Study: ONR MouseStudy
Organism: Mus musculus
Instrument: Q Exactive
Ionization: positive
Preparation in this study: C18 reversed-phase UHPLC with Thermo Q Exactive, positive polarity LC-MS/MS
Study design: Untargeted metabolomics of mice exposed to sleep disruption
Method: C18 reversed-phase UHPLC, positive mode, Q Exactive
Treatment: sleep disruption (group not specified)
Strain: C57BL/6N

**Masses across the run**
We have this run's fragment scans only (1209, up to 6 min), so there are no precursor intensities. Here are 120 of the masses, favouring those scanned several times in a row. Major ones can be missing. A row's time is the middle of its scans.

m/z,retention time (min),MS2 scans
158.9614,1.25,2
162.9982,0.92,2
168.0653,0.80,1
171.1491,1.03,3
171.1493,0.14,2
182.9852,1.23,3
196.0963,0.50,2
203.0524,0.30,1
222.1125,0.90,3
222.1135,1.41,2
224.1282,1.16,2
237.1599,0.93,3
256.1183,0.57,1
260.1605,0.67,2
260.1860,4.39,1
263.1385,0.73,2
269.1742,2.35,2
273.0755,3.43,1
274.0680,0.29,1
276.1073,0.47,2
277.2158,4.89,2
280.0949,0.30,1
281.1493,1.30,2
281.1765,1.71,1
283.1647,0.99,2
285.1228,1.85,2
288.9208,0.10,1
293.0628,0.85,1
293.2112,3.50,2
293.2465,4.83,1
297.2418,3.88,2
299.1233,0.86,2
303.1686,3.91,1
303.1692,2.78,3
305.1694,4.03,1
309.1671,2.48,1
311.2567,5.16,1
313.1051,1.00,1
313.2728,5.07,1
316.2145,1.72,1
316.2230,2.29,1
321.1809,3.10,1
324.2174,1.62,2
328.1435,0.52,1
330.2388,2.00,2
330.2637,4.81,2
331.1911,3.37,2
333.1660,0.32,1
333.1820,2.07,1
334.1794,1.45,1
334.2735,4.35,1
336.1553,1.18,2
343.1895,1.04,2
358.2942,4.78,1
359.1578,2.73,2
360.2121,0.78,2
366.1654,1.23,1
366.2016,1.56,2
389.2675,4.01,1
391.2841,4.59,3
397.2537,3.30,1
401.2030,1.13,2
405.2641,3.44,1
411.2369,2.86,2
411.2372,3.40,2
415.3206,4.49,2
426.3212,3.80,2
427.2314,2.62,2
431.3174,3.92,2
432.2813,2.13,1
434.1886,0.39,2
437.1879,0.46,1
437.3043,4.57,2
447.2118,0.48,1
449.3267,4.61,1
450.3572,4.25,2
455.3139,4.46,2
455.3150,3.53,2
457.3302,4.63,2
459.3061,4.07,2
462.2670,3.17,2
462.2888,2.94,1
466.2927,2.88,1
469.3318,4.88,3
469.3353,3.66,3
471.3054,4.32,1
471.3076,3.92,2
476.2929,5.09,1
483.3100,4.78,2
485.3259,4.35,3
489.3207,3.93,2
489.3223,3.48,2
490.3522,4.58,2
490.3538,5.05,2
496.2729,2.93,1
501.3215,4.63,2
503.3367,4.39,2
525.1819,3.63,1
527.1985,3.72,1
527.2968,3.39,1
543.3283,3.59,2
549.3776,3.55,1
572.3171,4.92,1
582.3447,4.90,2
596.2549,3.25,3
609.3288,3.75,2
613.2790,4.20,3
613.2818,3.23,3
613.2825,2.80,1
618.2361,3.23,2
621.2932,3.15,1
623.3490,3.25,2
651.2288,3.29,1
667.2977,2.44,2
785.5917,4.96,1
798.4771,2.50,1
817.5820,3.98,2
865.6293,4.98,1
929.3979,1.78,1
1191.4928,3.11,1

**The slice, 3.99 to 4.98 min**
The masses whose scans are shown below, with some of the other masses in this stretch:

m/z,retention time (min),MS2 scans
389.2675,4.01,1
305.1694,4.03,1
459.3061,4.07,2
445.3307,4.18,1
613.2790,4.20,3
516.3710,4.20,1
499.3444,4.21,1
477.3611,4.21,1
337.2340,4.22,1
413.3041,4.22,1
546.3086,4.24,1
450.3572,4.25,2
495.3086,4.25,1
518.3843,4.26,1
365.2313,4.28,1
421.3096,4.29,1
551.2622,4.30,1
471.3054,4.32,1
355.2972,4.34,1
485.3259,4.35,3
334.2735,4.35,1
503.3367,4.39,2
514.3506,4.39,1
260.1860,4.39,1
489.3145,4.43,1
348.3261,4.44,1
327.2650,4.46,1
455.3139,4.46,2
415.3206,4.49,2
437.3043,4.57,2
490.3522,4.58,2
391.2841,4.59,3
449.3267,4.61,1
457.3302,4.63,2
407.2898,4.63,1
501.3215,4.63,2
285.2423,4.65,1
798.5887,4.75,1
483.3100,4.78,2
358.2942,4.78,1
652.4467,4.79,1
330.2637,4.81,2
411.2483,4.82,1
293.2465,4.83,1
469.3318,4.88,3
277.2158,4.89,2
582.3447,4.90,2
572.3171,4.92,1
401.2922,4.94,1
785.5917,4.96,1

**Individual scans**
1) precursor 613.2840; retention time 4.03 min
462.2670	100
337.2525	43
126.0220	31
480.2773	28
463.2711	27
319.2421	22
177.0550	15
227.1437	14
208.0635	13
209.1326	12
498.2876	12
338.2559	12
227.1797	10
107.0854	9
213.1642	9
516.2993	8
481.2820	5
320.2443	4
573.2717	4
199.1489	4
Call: Tentatively 3-Sulfocholyltaurine, CC(CCC(=O)NCCS(=O)(=O)O)C1CCC2C3C(O)CC4CC(OS(=O)(=O)O)CCC4(C)C3CC(O)C12C or a related isomer (C26H45NO10S2, [M+NH4]+).
Fragment ions:
107.0854 C8H11+
126.0220 C2H8NO3S+
177.0550 C10H9O3+
199.1489 C15H19+
208.0635 C7H14NO4S+
213.1642 C16H21+
227.1437 C16H19O+
227.1797 C17H23+
462.2670 C22H40NO9+
480.2773 C22H42NO10+
516.2993 C26H46NO7S+ (H3NO3S lost)
Structure candidates for C26H45NO10S2 [M+NH4]+, most likely first:
3-Sulfocholyltaurine, CC(CCC(=O)NCCS(=O)(=O)O)C1CCC2C3C(O)CC4CC(OS(=O)(=O)O)CCC4(C)C3CC(O)C12C 28%
CC(CCC(=O)NCCS(=O)(=O)O)C1CCC2C3C(OS(=O)(=O)O)CC4CC(O)CCC4(C)C3CC(O)C12C 14%
CC(CCC(=O)NCCS(=O)(=O)O)C1CCC2C3C(O)CC4CC(O)CCC4(C)C3CC(OS(=O)(=O)O)C12C (in silico) 3%
not listed 55%

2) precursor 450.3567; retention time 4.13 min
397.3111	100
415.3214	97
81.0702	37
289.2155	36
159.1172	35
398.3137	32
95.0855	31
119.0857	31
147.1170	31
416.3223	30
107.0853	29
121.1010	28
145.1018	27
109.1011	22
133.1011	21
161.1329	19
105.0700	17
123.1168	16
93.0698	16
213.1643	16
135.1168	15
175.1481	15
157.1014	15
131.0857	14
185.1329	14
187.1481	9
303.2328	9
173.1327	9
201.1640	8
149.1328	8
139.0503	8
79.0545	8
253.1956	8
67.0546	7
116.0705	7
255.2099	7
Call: Likely formula C27H44O4 ([M+NH4]+, ion C27H48NO4+). Class: Steroids and steroid derivatives.
Fragment ions:
67.0546 C5H7+
79.0545 C6H7+
81.0702 C6H9+
93.0698 C7H9+
95.0855 C7H11+
105.0700 C8H9+
107.0853 C8H11+
109.1011 C8H13+
119.0857 C9H11+
123.1168 C9H15+
131.0857 C10H11+
135.1168 C10H15+
145.1018 C11H13+
147.1170 C11H15+
149.1328 C11H17+
157.1014 C12H13+
159.1172 C12H15+
161.1329 C12H17+
173.1327 C13H17+
175.1481 C13H19+
185.1329 C14H17+
187.1481 C14H19+
201.1640 C15H21+
213.1643 C16H21+
289.2155 C19H29O2+
303.2328 C20H31O2+
397.3111 C27H41O2+ (2 H2O + NH3 lost)
415.3214 C27H43O3+ (H2O + NH3 lost)
Structure candidates for C27H44O4 [M+NH4]+, most likely first:
3beta,7alpha-Dihydroxy-5-cholestenoate, CC(CCCC(C)C1CCC2C3C(O)C=C4CC(O)CCC4(C)C3CCC12C)C(=O)O 17%
CC(CCCC(C)C1CCC2C3=CCC4CC(O)CCC4(C)C3CC(O)C21C)C(=O)O (in silico) 3%
not listed 80%

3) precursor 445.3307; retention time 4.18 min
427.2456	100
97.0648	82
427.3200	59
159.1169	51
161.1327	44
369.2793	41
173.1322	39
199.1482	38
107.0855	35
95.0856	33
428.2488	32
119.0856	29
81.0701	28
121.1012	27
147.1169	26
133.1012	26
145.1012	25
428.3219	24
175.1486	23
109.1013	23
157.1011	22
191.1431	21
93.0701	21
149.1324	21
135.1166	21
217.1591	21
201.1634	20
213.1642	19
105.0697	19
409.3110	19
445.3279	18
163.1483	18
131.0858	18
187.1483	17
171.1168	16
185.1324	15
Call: Likely formula C28H44O4 ([M+H]+, ion C28H45O4+).
Fragment ions:
81.0701 C6H9+
93.0701 C7H9+
95.0856 C7H11+
97.0648 C6H9O+
105.0697 C8H9+
107.0855 C8H11+
109.1013 C8H13+
119.0856 C9H11+
131.0858 C10H11+
135.1166 C10H15+
145.1012 C11H13+
147.1169 C11H15+
149.1324 C11H17+
157.1011 C12H13+
159.1169 C12H15+
161.1327 C12H17+
163.1483 C12H19+
171.1168 C13H15+
173.1322 C13H17+
175.1486 C13H19+
185.1324 C14H17+
187.1483 C14H19+
191.1431 C13H19O+
199.1482 C15H19+
201.1634 C15H21+
213.1642 C16H21+
217.1591 C15H21O+
369.2793 C25H37O2+ (C3H8O2 lost)
409.3110 C28H41O2+ (2 H2O lost)
427.3200 C28H43O3+ (H2O lost)
445.3279 C28H45O4+ precursor

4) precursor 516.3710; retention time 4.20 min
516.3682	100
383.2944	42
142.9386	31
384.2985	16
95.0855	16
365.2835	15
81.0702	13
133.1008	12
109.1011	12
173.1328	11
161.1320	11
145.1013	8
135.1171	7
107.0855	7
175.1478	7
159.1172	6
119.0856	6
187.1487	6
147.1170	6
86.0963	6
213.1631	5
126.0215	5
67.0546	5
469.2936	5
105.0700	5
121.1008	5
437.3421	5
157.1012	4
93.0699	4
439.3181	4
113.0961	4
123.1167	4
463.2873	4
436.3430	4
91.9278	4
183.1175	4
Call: By mass alone: 173.1328 C13H17+, 161.1320 C12H17+, 159.1172 C12H15+, 157.1012 C12H13+, 147.1170 C11H15+, 145.1013 C11H13+, 135.1171 C10H15+, 123.1167 C9H15+, 119.0856 C9H11+, 109.1011 C8H13+, 107.0855 C8H11+, 105.0700 C8H9+, 95.0855 C7H11+, 93.0699 C7H9+, 86.0963 C5H12N+, 81.0702 C6H9+, 67.0546 C5H7+.

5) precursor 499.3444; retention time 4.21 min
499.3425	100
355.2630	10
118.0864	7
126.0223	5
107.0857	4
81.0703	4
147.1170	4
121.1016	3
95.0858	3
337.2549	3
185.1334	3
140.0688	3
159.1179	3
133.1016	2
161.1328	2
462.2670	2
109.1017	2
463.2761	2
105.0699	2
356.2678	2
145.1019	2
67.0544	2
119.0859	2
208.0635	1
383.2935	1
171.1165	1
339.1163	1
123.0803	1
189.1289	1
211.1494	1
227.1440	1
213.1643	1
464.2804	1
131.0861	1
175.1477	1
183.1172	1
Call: By mass alone: 171.1165 C13H15+, 161.1328 C12H17+, 159.1179 C12H15+, 147.1170 C11H15+, 145.1019 C11H13+, 131.0861 C10H11+, 119.0859 C9H11+, 118.0864 C5H12NO2+, 109.1017 C8H13+, 107.0857 C8H11+, 105.0699 C8H9+, 95.0858 C7H11+, 81.0703 C6H9+, 67.0544 C5H7+.

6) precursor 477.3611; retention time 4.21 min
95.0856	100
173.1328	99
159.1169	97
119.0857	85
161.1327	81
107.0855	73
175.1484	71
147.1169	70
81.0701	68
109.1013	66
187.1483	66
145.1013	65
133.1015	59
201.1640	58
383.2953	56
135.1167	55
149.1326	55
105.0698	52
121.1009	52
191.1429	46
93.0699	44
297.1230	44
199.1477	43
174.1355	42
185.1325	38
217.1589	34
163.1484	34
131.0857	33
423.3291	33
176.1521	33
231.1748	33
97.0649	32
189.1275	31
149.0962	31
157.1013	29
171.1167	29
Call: Losses from the precursor: 3 H2O to 423.3291. By mass alone: 173.1328 C13H17+, 171.1167 C13H15+, 163.1484 C12H19+, 161.1327 C12H17+, 159.1169 C12H15+, 157.1013 C12H13+, 149.1326 C11H17+, 147.1169 C11H15+, 145.1013 C11H13+, 135.1167 C10H15+, 131.0857 C10H11+, 119.0857 C9H11+, 109.1013 C8H13+, 107.0855 C8H11+, 105.0698 C8H9+, 95.0856 C7H11+, 93.0699 C7H9+, 81.0701 C6H9+.

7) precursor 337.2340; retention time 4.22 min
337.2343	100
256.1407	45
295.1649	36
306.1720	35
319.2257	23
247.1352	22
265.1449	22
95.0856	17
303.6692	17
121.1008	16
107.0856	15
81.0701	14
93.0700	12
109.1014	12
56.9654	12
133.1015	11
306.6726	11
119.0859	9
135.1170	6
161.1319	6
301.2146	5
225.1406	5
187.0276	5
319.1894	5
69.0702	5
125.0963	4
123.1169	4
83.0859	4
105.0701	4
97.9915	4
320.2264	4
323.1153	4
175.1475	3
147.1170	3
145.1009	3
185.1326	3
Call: Composition C18H34NaO4+; not identified further. This scan alone may not settle the call.

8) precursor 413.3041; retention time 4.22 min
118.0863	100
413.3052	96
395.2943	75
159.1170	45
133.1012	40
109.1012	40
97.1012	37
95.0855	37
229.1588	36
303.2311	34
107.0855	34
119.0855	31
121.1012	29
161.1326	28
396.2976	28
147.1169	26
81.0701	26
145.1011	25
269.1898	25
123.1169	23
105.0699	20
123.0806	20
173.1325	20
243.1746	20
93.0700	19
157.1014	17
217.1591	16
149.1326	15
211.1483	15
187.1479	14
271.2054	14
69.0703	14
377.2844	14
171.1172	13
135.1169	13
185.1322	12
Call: Composition C27H41O3+; not identified further. Class: Steroids and steroid derivatives.
Fragment ions:
69.0703 C5H9+
81.0701 C6H9+
93.0700 C7H9+
95.0855 C7H11+
97.1012 C7H13+
105.0699 C8H9+
107.0855 C8H11+
109.1012 C8H13+
119.0855 C9H11+
123.0806 C8H11O+
123.1169 C9H15+
135.1169 C10H15+
145.1011 C11H13+
147.1169 C11H15+
149.1326 C11H17+
157.1014 C12H13+
159.1170 C12H15+
161.1326 C12H17+
171.1172 C13H15+
173.1325 C13H17+
185.1322 C14H17+
187.1479 C14H19+
211.1483 C16H19+
217.1591 C15H21O+
229.1588 C16H21O+
243.1746 C17H23O+
269.1898 C19H25O+
271.2054 C19H27O+
303.2311 C20H31O2+
377.2844 C27H37O+ (2 H2O lost)
395.2943 C27H39O2+ (H2O lost)
413.3052 C27H41O3+ precursor
Structure candidates for C27H40O3 [M+H]+, most likely first:
Calcipotriol, C=C1C(=CC=C2CCCC3(C)C2CCC3C(C)C=CC(O)C2CC2)CC(O)CC1O 10%
not listed 90%

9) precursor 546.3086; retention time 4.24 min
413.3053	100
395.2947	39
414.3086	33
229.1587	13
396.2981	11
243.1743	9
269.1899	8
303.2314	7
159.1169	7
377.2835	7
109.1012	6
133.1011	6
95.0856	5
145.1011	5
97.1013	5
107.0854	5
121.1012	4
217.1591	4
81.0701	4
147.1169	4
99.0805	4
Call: Tentative composition C27H48NO8S+.

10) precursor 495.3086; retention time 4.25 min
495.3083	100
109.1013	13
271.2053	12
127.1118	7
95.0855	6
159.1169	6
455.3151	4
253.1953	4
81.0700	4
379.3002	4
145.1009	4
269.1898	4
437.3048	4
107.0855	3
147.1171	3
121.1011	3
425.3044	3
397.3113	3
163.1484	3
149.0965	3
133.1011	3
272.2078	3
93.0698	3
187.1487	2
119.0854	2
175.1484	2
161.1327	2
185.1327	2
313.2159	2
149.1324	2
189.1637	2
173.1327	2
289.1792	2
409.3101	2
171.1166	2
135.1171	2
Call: Tentative composition C29H44NaO5+.
Fragment ions:
81.0700 C6H9+
93.0698 C7H9+
95.0855 C7H11+
107.0855 C8H11+
109.1013 C8H13+
119.0854 C9H11+
127.1118 C8H15O+
135.1171 C10H15+
145.1009 C11H13+
147.1171 C11H15+
149.0965 C10H13O+
149.1324 C11H17+
159.1169 C12H15+
161.1327 C12H17+
163.1484 C12H19+
171.1166 C13H15+
173.1327 C13H17+
175.1484 C13H19+
185.1327 C14H17+
187.1487 C14H19+
189.1637 C14H21+
253.1953 C19H25+
269.1898 C19H25O+
271.2053 C19H27O+
379.3002 C27H39O+
397.3113 C27H41O2+ (C2H3NaO3 lost)
495.3083 C29H44NaO5+ precursor

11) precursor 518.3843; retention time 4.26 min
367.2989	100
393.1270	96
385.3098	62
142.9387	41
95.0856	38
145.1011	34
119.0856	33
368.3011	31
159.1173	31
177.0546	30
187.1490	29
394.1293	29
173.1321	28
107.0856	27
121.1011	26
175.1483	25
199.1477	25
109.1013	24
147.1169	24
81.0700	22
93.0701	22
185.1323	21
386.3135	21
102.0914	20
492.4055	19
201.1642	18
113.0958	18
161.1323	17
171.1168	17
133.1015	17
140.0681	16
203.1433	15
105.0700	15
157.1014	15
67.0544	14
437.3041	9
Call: By mass alone: 173.1321 C13H17+, 171.1168 C13H15+, 161.1323 C12H17+, 159.1173 C12H15+, 157.1014 C12H13+, 147.1169 C11H15+, 145.1011 C11H13+, 119.0856 C9H11+, 109.1013 C8H13+, 107.0856 C8H11+, 105.0700 C8H9+, 95.0856 C7H11+, 93.0701 C7H9+, 81.0700 C6H9+, 67.0544 C5H7+.

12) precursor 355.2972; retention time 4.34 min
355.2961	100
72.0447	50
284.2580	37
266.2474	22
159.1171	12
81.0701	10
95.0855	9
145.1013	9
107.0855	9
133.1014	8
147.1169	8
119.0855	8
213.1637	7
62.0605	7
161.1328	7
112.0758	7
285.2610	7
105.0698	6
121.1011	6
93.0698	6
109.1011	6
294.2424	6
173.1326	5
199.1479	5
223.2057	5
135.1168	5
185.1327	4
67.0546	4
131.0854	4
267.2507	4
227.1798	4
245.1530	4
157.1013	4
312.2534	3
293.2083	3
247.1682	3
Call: Tentative formulas, best first: C20H39N2O3+ 0.18. By mass alone: 161.1328 C12H17+, 147.1169 C11H15+, 145.1013 C11H13+, 135.1168 C10H15+, 131.0854 C10H11+, 119.0855 C9H11+, 109.1011 C8H13+, 107.0855 C8H11+, 105.0698 C8H9+, 95.0855 C7H11+, 93.0698 C7H9+, 81.0701 C6H9+, 72.0447 C3H6NO+, 67.0546 C5H7+, 62.0605 C2H8NO+.

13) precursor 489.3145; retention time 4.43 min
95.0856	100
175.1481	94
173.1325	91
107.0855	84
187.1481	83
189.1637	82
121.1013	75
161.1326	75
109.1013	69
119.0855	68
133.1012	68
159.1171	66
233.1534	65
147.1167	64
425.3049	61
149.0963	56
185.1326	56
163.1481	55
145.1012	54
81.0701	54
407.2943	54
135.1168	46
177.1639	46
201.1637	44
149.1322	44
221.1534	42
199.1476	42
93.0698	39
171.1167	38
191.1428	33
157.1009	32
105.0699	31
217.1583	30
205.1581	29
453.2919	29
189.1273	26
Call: Level 3: related to the [M+H]+ ion of Betulonic acid, C=C(C)C1CCC2(C(=O)O)CCC3(C)C(CCC4C5(C)CCC(=O)C(C)(C)C5CCC43C)C12, with +Cl -H (+33.9610 Da). Formula C30H45ClO3, [M+H]+. Treat the relationship as a lead only.
Fragment ions:
81.0701 C6H9+
93.0698 C7H9+
95.0856 C7H11+
105.0699 C8H9+
107.0855 C8H11+
109.1013 C8H13+
119.0855 C9H11+
135.1168 C10H15+
145.1012 C11H13+
147.1167 C11H15+
149.1322 C11H17+
157.1009 C12H13+
159.1171 C12H15+
161.1326 C12H17+
163.1481 C12H19+
171.1167 C13H15+
173.1325 C13H17+
175.1481 C13H19+
177.1639 C13H21+
185.1326 C14H17+
187.1481 C14H19+
189.1637 C14H21+
201.1637 C15H21+
233.1534 C15H21O2+
425.3049 C28H41O3+ (C2H5Cl lost)

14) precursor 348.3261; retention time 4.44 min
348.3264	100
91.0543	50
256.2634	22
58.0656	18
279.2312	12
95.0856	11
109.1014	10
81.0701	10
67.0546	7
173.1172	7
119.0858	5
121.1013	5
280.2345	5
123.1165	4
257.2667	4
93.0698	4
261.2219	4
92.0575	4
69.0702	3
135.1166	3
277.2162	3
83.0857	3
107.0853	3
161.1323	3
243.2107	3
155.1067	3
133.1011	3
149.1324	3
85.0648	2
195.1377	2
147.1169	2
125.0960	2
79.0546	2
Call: Likely formula C23H42NO ([M]+, ion C23H42NO+). Class: Benzene and substituted derivatives.
Fragment ions:
58.0656 C3H8N+
67.0546 C5H7+
69.0702 C5H9+
79.0546 C6H7+
81.0701 C6H9+
83.0857 C6H11+
85.0648 C5H9O+
91.0543 C7H7+
93.0698 C7H9+
95.0856 C7H11+
107.0853 C8H11+
109.1014 C8H13+
119.0858 C9H11+
123.1165 C9H15+
125.0960 C8H13O+
135.1166 C10H15+
147.1169 C11H15+
149.1324 C11H17+
161.1323 C12H17+
256.2634 C16H34NO+ (C7H8 lost)
261.2219 C18H29O+ (C5H13N lost)
348.3264 C23H42NO+ precursor
Structure candidates for C23H42NO [M]+, most likely first:
C[N+](C)(CCCCCCCCCCCCCCO)Cc1ccccc1 (in silico) 15%
not listed 85%

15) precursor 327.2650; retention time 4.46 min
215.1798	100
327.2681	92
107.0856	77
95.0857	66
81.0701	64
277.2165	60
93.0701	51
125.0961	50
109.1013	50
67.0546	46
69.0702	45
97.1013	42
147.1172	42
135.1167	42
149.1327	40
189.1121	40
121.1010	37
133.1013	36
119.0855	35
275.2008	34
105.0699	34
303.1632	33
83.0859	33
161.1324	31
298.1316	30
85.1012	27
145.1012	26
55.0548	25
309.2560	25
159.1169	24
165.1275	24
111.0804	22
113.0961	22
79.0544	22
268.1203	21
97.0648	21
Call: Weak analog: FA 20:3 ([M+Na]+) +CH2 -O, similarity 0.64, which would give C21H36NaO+. Losses from the precursor: H2O to 309.2560. By mass alone: 161.1324 C12H17+, 149.1327 C11H17+, 147.1172 C11H15+, 135.1167 C10H15+, 119.0855 C9H11+, 109.1013 C8H13+, 107.0856 C8H11+, 105.0699 C8H9+, 97.1013 C7H13+, 95.0857 C7H11+, 93.0701 C7H9+, 85.1012 C6H13+, 83.0859 C6H11+, 81.0701 C6H9+, 79.0544 C6H7+, 69.0702 C5H9+, 67.0546 C5H7+, 55.0548 C4H7+.

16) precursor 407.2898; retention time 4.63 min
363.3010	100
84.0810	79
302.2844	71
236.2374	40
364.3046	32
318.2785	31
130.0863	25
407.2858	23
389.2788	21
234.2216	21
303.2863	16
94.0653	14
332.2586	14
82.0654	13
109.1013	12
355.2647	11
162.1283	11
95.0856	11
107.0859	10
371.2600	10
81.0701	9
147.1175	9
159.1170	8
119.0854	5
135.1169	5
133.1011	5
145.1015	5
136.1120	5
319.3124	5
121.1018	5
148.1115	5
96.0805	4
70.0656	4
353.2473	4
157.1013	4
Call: Tentative composition C23H39N2O4+.
Fragment ions:
70.0656 C4H8N+
81.0701 C6H9+
82.0654 C5H8N+
84.0810 C5H10N+
94.0653 C6H8N+
95.0856 C7H11+
96.0805 C6H10N+
107.0859 C8H11+
109.1013 C8H13+
119.0854 C9H11+
130.0863 C6H12NO2+
135.1169 C10H15+
136.1120 C9H14N+
145.1015 C11H13+
147.1175 C11H15+
148.1115 C10H14N+
157.1013 C12H13+
159.1170 C12H15+
162.1283 C11H16N+
234.2216 C16H28N+
236.2374 C16H30N+
302.2844 C21H36N+
318.2785 C21H36NO+ (C2H3NO3 lost)
319.3124 C21H39N2+ (C2O4 lost)
332.2586 C21H34NO2+ (C2H5NO2 lost)
363.3010 C22H39N2O2+ (CO2 lost)
389.2788 C23H37N2O3+ (H2O lost)
407.2858 C23H39N2O4+ precursor

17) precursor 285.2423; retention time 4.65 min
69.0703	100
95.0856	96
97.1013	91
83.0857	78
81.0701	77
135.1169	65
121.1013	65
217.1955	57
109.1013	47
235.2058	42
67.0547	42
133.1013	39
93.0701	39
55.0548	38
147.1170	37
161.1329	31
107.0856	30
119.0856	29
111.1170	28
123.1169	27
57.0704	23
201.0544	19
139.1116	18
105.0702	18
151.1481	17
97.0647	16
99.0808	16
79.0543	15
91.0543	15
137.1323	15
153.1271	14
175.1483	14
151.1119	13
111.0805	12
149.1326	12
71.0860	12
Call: Composition C17H33O3+; not identified further. Class: Fatty Acyls.
Fragment ions:
55.0548 C4H7+
57.0704 C4H9+
67.0547 C5H7+
69.0703 C5H9+
71.0860 C5H11+
79.0543 C6H7+
81.0701 C6H9+
83.0857 C6H11+
91.0543 C7H7+
93.0701 C7H9+
95.0856 C7H11+
97.0647 C6H9O+
97.1013 C7H13+
99.0808 C6H11O+
105.0702 C8H9+
107.0856 C8H11+
109.1013 C8H13+
111.0805 C7H11O+
111.1170 C8H15+
119.0856 C9H11+
123.1169 C9H15+
135.1169 C10H15+
137.1323 C10H17+
139.1116 C9H15O+
147.1170 C11H15+
149.1326 C11H17+
151.1119 C10H15O+
151.1481 C11H19+
153.1271 C10H17O+
217.1955 C16H25+
235.2058 C16H27O+

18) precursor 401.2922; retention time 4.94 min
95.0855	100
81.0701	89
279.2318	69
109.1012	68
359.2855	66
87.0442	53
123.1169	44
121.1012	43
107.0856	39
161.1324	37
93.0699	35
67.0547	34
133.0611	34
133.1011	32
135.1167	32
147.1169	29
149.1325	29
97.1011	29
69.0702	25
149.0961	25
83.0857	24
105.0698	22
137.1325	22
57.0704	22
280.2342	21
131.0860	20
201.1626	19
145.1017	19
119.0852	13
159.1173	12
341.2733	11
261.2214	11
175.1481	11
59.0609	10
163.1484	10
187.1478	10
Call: Tentative composition C22H41O6+.
Fragment ions:
57.0704 C4H9+
67.0547 C5H7+
69.0702 C5H9+
81.0701 C6H9+
83.0857 C6H11+
87.0442 C4H7O2+
93.0699 C7H9+
95.0855 C7H11+
97.1011 C7H13+
105.0698 C8H9+
107.0856 C8H11+
109.1012 C8H13+
119.0852 C9H11+
123.1169 C9H15+
131.0860 C10H11+
135.1167 C10H15+
137.1325 C10H17+
145.1017 C11H13+
147.1169 C11H15+
149.0961 C10H13O+
149.1325 C11H17+
159.1173 C12H15+
161.1324 C12H17+
163.1484 C12H19+
175.1481 C13H19+
187.1478 C14H19+
201.1626 C15H21+
279.2318 C18H31O2+

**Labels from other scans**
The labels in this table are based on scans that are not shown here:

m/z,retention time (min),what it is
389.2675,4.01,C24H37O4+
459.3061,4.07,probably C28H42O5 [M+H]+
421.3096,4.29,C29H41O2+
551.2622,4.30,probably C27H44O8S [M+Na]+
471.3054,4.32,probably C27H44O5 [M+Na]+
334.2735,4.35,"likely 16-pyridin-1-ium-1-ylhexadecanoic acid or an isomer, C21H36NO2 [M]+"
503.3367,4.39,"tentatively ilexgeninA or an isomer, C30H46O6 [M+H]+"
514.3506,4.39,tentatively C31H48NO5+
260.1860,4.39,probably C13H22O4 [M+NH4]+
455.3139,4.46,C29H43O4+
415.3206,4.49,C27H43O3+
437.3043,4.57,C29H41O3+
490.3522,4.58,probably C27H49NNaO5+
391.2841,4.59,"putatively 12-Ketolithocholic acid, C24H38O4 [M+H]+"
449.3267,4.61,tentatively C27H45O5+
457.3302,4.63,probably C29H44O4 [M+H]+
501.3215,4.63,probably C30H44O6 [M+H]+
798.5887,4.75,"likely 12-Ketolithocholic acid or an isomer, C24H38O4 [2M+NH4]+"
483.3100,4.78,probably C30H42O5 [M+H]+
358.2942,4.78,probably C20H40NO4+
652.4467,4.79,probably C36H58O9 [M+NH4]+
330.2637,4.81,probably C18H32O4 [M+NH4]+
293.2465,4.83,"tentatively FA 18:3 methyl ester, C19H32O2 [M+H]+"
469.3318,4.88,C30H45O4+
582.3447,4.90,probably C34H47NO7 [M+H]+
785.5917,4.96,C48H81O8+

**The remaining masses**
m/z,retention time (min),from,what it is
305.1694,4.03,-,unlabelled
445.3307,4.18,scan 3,probably C28H44O4 [M+H]+
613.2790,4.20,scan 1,"tentatively 3-Sulfocholyltaurine or an isomer, C26H45NO10S2 [M+NH4]+"
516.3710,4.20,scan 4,unlabelled
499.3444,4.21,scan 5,unlabelled
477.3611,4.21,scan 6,unlabelled
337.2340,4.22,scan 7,probably C18H34NaO4+
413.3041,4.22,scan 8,C27H41O3+
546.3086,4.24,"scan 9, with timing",probably [M+NH4]+ of the molecule that gives 551.2622 (C27H44O8S)
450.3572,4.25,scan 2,probably C27H44O4 [M+NH4]+
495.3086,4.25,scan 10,tentatively C29H44NaO5+
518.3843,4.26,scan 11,unlabelled
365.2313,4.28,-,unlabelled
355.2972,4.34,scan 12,unlabelled
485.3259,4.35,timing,probably [M+H-H2O]+ of the molecule that gives 503.3367 (tentatively ilexgeninA or an isomer)
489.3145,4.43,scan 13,probably C30H45ClO3 [M+H]+
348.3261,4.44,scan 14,probably C23H42NO [M]+
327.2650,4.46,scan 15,unlabelled
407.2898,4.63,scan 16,tentatively C23H39N2O4+
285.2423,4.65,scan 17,C17H33O3+
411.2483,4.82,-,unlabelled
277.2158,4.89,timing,probably [M+H-2H2O]+ of the molecule that gives 330.2637 (C18H32O4)
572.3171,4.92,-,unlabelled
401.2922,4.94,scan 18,tentatively C22H41O6+

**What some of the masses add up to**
- At 4.30 min, 2 masses probably come from one molecule, C27H44O8S: 551.2622 [M+Na]+ and 546.3086 [M+NH4]+.
- At 4.39 min, 2 masses probably come from one molecule, tentatively ilexgeninA or an isomer (C30H46O6): 503.3367 [M+H]+ and 485.3259 [M+H-H2O]+.
- At 4.81 min, 2 masses probably come from one molecule, C18H32O4: 330.2637 [M+NH4]+ and 277.2158 [M+H-2H2O]+.